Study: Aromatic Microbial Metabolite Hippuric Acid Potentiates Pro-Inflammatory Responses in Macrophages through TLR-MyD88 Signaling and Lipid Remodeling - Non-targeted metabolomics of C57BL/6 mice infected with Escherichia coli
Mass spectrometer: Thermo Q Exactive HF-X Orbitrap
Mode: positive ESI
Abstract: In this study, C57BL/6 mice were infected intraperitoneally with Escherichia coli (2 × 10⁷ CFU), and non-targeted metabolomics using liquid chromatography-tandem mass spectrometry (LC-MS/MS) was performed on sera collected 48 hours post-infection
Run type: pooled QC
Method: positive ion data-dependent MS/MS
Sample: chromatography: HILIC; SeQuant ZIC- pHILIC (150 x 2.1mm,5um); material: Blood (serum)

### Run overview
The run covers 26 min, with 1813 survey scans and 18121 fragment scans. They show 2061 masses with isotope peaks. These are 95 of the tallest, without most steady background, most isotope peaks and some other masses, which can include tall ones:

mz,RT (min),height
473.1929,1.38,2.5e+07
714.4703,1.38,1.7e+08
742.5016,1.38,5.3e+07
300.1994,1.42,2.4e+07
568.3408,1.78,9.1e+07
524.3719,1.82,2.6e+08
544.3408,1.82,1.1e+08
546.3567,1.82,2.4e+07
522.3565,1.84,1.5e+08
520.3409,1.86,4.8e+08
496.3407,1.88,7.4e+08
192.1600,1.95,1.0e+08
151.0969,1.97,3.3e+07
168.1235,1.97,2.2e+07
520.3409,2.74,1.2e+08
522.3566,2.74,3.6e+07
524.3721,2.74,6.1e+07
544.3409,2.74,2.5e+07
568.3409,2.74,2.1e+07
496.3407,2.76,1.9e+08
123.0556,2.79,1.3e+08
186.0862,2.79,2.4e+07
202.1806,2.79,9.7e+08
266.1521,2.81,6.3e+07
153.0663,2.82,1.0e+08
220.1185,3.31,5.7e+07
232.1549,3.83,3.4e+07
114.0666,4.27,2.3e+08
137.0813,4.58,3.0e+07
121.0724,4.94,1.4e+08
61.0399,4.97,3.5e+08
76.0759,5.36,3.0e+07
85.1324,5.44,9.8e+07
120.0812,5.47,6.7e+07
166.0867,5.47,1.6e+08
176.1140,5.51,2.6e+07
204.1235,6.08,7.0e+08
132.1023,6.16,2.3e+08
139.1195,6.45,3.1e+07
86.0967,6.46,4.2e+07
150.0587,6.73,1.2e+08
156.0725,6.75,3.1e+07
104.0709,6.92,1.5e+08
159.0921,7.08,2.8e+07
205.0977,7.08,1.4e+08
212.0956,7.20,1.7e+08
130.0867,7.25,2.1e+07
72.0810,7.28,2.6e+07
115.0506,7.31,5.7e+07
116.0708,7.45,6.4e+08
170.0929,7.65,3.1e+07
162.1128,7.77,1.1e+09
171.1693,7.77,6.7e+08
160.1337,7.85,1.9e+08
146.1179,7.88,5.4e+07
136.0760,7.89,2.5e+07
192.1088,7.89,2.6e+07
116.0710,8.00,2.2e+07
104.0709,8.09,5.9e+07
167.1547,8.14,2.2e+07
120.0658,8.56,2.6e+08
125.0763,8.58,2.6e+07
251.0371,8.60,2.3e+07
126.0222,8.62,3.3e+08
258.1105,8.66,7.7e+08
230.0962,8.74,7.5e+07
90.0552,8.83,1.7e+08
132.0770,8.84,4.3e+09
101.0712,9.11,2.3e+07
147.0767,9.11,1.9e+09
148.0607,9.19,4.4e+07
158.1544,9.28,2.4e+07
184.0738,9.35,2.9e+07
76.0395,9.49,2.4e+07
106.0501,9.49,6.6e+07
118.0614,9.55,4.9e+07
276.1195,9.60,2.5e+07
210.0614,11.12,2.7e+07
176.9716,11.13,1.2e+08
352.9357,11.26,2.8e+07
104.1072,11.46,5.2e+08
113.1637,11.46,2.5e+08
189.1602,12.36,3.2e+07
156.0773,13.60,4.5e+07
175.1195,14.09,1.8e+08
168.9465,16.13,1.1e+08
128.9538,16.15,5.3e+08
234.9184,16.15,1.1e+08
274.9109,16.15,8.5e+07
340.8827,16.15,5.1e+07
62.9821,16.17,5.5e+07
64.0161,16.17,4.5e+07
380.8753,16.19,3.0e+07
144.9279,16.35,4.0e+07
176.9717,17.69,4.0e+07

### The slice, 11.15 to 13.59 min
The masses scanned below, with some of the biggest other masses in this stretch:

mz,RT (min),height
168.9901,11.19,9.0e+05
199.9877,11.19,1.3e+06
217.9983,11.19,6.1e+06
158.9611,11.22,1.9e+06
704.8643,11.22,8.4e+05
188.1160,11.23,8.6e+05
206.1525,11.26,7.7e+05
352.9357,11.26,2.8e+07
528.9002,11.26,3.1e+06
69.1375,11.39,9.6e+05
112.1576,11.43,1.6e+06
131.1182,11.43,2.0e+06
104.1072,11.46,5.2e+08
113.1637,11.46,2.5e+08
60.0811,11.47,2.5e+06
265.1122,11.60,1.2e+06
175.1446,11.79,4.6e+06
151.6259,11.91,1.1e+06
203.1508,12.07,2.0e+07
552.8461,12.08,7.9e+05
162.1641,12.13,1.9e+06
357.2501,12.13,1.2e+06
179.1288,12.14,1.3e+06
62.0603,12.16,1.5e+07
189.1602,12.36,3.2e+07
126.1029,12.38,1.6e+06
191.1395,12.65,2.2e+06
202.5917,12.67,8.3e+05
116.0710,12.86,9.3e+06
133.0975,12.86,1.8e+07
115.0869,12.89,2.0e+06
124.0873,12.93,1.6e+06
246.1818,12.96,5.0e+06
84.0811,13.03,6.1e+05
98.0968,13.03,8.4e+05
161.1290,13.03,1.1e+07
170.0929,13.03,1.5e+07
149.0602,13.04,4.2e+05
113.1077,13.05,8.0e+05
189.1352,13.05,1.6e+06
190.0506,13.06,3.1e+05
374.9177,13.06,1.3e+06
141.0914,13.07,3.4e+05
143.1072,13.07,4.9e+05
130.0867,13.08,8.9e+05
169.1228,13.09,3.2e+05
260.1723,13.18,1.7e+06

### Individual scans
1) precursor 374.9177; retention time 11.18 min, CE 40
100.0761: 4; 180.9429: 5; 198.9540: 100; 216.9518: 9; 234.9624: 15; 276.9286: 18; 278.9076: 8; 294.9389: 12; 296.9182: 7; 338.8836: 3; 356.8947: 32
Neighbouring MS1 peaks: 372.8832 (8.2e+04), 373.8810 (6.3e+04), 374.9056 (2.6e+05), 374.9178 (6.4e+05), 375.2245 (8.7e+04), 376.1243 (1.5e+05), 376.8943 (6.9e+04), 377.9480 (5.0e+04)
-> Likely inorganic or metal-containing ion. Confidence 0.80.

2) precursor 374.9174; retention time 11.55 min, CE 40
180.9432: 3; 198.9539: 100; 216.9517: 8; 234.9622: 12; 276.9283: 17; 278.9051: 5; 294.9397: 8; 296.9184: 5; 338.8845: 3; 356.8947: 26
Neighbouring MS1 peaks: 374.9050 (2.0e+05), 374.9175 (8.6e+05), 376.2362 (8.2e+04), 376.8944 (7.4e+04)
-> Likely inorganic or metal-containing ion. Confidence 0.80.

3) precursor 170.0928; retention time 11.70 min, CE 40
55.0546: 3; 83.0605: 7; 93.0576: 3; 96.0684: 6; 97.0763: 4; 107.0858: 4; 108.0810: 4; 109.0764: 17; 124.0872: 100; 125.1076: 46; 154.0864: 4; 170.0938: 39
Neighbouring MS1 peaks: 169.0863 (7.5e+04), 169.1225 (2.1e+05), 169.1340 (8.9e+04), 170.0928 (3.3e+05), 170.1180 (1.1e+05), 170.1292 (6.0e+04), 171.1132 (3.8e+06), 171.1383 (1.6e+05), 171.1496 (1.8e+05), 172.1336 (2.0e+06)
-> Likely 1-Methyl-L-histidine, Cn1cnc(CC(N)C(=O)O)c1 (C7H11N3O2, [M+H]+). Confidence 0.75. Likely class: Carboxylic acids and derivatives.
Assigned peaks: 83.0605 C4H7N2+ (piece *c1cn(C)cn1); 97.0763 C5H9N2+ (piece *Cc1cn(C)cn1); 109.0764 C6H9N2+; 124.0872 C6H10N3+; 170.0938 C7H12N3O2+ precursor
Ranked candidates for C7H11N3O2 [M+H]+: 1-Methyl-L-histidine, Cn1cnc(CC(N)C(=O)O)c1, p=75%; 3-methylhistidine, Cn1cncc1CC(N)C(=O)O, p=4%; none of these, p=21%

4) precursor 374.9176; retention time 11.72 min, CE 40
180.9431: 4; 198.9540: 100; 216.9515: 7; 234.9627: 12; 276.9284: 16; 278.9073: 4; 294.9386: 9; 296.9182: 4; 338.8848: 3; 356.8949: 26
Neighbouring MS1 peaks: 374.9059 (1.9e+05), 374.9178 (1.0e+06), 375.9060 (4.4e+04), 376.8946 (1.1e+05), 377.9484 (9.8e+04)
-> Likely inorganic or metal-containing ion. Confidence 0.80.

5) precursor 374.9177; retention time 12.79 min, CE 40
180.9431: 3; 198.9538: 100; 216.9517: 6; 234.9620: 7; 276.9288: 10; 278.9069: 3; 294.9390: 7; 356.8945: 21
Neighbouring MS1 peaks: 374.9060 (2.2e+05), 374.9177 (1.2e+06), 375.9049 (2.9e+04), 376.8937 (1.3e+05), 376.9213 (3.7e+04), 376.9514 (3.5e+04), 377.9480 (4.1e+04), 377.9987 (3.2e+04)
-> Likely inorganic or metal-containing ion. Confidence 0.80.

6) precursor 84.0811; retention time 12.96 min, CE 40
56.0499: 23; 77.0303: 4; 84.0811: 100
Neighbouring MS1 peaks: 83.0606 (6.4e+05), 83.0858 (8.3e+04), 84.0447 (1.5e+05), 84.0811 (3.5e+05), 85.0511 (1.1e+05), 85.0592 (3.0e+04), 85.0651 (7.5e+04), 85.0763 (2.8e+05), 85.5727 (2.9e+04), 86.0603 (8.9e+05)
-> Composition C5H10N+; not identified further. May be an in-source fragment. Confidence 0.96.
Assigned peaks: 56.0499 C3H6N+; 84.0811 C5H10N+ precursor

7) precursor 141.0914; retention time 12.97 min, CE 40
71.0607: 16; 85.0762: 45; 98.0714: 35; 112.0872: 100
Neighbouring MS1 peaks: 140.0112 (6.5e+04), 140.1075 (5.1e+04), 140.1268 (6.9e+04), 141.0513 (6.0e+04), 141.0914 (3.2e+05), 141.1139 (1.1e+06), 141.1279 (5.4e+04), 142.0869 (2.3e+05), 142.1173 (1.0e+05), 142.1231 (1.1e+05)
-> Likely formula C8H12O2 ([M+H]+, ion C8H13O2+). The spectrum may be mixed.

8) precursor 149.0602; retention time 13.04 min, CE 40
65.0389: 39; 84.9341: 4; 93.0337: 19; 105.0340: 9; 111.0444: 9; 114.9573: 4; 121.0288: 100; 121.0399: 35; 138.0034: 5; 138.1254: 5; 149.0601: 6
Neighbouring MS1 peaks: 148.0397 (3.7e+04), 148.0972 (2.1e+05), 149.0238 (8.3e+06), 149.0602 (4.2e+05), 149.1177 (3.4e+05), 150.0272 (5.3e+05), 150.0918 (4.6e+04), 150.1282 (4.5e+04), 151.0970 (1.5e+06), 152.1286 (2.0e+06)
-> Composition C9H9O2+; not identified further. Confidence 1.00.
Assigned peaks: 65.0389 C5H5+; 93.0337 C6H5O+; 105.0340 C7H5O+; 111.0444 C6H7O2+; 121.0288 C7H5O2+; 149.0601 C9H9O2+ precursor
Ranked candidates for C9H10O3 [M+H-H2O]+: Ethyl salicylate, CCOC(=O)c1ccccc1O, p=19%; 2-Ethoxybenzoic acid, CCOc1ccccc1C(=O)O, p=3%; none of these, p=78%

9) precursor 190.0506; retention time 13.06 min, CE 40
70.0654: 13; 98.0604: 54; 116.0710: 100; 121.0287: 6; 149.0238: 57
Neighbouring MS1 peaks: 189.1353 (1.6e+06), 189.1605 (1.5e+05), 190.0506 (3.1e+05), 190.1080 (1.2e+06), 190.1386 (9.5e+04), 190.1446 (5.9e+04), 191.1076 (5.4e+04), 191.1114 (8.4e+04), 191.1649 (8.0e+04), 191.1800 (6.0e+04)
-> Ion formula probably C10H8NO3+. The spectrum may be mixed.

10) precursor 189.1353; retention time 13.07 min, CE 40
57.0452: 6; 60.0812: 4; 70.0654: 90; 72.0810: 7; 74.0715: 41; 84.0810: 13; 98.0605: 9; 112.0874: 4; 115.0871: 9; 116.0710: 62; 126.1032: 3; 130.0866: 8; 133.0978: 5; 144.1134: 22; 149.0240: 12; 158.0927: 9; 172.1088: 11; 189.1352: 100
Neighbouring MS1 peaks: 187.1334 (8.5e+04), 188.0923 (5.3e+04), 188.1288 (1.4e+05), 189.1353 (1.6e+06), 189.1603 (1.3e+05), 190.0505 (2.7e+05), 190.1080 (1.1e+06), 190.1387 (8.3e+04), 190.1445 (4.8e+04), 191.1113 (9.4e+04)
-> [M+H]+ of Targinine (C7H16N4O2); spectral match. CN=C(N)NCCCC(N)C(=O)O. Belongs to Organic acids and derivatives / Carboxylic acids and derivatives.
Assigned peaks: 57.0452 C2H5N2+; 70.0654 C4H8N+; 72.0810 C4H10N+; 112.0874 C5H10N3+; 115.0871 C5H11N2O+; 116.0710 C5H10NO2+ (piece *CCCC(N)C(=O)O); 126.1032 C6H12N3+; 133.0978 C5H13N2O2+ (piece *NCCCC(N)C(=O)O); 144.1134 C6H14N3O+; 158.0927 C6H12N3O2+; 172.1088 C7H14N3O2+; 189.1352 C7H17N4O2+ precursor

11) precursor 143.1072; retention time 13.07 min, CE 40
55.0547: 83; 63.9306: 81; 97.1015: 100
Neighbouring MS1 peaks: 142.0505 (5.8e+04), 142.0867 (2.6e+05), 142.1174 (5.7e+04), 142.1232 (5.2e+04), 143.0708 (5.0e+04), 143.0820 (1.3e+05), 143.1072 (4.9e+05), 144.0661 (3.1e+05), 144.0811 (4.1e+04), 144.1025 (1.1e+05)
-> Composition C8H15O2+; not identified further. Confidence 1.00.
Assigned peaks: 55.0547 C4H7+; 97.1015 C7H13+
Ranked candidates for C8H14O2 [M+H]+: Cycloheptanecarboxylic acid, O=C(O)C1CCCCCC1, p=34%; 1-Methylcyclohexanecarboxylic acid, CC1(C(=O)O)CCCCC1, p=4%; none of these, p=62%

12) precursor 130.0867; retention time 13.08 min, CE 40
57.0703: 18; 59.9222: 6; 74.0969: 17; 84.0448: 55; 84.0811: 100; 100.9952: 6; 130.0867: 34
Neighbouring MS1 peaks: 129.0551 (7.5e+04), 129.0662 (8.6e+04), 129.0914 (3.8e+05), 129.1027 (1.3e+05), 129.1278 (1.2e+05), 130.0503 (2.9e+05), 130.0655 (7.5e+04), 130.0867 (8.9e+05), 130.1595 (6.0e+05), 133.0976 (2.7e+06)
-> Composition C6H12NO2+; not identified further. May be an in-source fragment. Confidence 1.00.
Assigned peaks: 57.0703 C4H9+; 74.0969 C4H12N+; 84.0448 C4H6NO+; 84.0811 C5H10N+; 130.0867 C6H12NO2+ precursor

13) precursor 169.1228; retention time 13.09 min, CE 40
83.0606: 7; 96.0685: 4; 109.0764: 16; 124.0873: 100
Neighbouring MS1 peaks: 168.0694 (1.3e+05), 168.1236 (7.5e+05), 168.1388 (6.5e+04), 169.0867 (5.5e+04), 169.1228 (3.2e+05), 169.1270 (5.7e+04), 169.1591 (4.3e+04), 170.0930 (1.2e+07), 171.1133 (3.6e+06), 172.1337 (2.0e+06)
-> Likely formula C10H16O2 ([M+H]+, ion C10H17O2+).

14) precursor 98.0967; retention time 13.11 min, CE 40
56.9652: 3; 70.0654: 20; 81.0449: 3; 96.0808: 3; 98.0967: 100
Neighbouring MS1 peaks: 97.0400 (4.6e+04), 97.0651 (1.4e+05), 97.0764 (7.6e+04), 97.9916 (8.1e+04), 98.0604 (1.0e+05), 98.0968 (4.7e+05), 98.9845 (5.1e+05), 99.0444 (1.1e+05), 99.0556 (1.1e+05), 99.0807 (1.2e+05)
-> Composition C6H12N+; not identified further. Confidence 0.90.
Assigned peaks: 70.0654 C4H8N+; 98.0967 C6H12N+ precursor

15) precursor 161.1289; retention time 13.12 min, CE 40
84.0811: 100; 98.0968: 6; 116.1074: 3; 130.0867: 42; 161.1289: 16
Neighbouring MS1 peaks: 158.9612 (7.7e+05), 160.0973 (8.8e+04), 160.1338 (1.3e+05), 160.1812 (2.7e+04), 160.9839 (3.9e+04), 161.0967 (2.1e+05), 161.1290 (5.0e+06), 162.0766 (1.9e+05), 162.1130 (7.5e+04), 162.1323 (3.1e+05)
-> Putatively N-Methyllysine (C7H16N2O2, [M+H]+): CNCCCCC(N)C(=O)O. (Organic acids and derivatives > Carboxylic acids and derivatives).
Assigned peaks: 84.0811 C5H10N+; 98.0968 C6H12N+; 116.1074 C6H14NO+; 130.0867 C6H12NO2+; 161.1289 C7H17N2O2+ precursor

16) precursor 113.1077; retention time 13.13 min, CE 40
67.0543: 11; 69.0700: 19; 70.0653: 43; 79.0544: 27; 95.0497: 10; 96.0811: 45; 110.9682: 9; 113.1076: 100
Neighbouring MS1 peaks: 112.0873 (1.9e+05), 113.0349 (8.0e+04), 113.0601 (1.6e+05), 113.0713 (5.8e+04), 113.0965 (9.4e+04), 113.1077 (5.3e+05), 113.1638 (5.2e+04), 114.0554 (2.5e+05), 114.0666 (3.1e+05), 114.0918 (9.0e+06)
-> Composition C6H13N2+; not identified further. Confidence 1.00.
Assigned peaks: 67.0543 C5H7+; 69.0700 C5H9+; 70.0653 C4H8N+; 96.0811 C6H10N+; 113.1076 C6H13N2+ precursor

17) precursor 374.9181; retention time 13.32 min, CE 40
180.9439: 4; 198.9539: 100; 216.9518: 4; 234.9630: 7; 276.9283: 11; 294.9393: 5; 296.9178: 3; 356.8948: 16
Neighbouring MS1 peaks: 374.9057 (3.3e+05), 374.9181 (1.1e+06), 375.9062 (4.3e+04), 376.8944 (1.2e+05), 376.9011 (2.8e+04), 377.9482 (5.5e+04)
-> Likely inorganic or metal-containing ion. Confidence 0.80.

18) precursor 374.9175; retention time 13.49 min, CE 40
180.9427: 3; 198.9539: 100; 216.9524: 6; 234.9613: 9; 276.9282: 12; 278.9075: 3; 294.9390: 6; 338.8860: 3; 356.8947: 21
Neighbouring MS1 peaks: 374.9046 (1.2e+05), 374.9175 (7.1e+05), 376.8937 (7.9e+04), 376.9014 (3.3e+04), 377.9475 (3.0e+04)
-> Likely inorganic or metal-containing ion. Confidence 0.80.

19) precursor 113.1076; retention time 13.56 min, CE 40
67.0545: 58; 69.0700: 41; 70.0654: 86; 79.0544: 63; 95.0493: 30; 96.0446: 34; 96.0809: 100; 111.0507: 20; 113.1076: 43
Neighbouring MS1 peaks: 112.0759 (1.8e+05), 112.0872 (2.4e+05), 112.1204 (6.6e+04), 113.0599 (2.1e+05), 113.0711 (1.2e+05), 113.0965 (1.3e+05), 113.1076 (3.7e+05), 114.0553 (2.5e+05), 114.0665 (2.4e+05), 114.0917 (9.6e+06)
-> Likely formula C6H12N2 ([M+H]+, ion C6H13N2+). Confidence 0.83. The spectrum may be mixed.
Assigned peaks: 67.0545 C5H7+; 69.0700 C5H9+; 70.0654 C4H8N+; 96.0809 C6H10N+; 113.1076 C6H13N2+ precursor

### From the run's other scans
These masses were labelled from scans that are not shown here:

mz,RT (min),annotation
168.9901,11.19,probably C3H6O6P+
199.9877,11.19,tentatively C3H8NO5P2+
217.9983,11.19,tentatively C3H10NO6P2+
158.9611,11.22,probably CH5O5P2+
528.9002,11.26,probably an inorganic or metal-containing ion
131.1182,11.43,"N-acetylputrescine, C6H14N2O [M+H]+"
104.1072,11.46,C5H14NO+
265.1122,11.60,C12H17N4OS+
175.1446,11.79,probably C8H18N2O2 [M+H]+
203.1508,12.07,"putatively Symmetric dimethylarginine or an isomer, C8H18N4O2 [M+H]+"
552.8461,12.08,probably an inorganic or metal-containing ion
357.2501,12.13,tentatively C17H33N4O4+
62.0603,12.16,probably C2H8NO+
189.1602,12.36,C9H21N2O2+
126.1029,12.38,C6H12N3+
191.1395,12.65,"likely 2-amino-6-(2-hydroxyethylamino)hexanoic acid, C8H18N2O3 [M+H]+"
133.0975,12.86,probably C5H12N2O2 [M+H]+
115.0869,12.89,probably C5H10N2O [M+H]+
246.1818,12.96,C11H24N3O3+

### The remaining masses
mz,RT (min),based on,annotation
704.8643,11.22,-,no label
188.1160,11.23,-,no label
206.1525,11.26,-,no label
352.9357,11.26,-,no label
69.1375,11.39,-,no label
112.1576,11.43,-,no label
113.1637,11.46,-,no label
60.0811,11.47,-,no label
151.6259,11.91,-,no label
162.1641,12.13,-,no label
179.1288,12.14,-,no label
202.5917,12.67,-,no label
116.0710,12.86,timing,probably [M+H-NH3]+ of the molecule that gives 133.0975 (C5H12N2O2)
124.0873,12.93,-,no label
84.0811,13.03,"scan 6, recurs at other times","probably C5H10N+ (perhaps background, or a peak's tail)"
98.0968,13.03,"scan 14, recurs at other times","C6H12N+ (perhaps background, or a peak's tail)"
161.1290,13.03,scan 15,"putatively N-Methyllysine, C7H16N2O2 [M+H]+"
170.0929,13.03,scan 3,"likely 1-Methyl-L-histidine, C7H11N3O2 [M+H]+"
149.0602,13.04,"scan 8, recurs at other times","C9H9O2+ (perhaps background, or a peak's tail)"
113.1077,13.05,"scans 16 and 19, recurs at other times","probably C6H12N2 [M+H]+ (the spectrum may be mixed) (perhaps background, or a peak's tail)"
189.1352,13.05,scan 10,"putatively Targinine, C7H16N4O2 [M+H]+"
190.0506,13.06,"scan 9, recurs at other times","tentatively C10H8NO3+ (the spectrum may be mixed) (perhaps background, or a peak's tail)"
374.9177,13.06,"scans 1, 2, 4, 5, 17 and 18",probably an inorganic or metal-containing ion
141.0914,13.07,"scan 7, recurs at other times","probably C8H12O2 [M+H]+ (the spectrum may be mixed) (perhaps background, or a peak's tail)"
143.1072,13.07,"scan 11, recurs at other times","C8H15O2+ (perhaps background, or a peak's tail)"
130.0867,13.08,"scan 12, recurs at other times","C6H12NO2+ (perhaps background, or a peak's tail)"
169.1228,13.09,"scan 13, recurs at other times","probably C10H16O2 [M+H]+ (perhaps background, or a peak's tail)"
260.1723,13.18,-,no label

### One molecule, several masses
- At 12.86 min, 2 masses probably come from one molecule, C5H12N2O2: 133.0975 [M+H]+ and 116.0710 [M+H-NH3]+.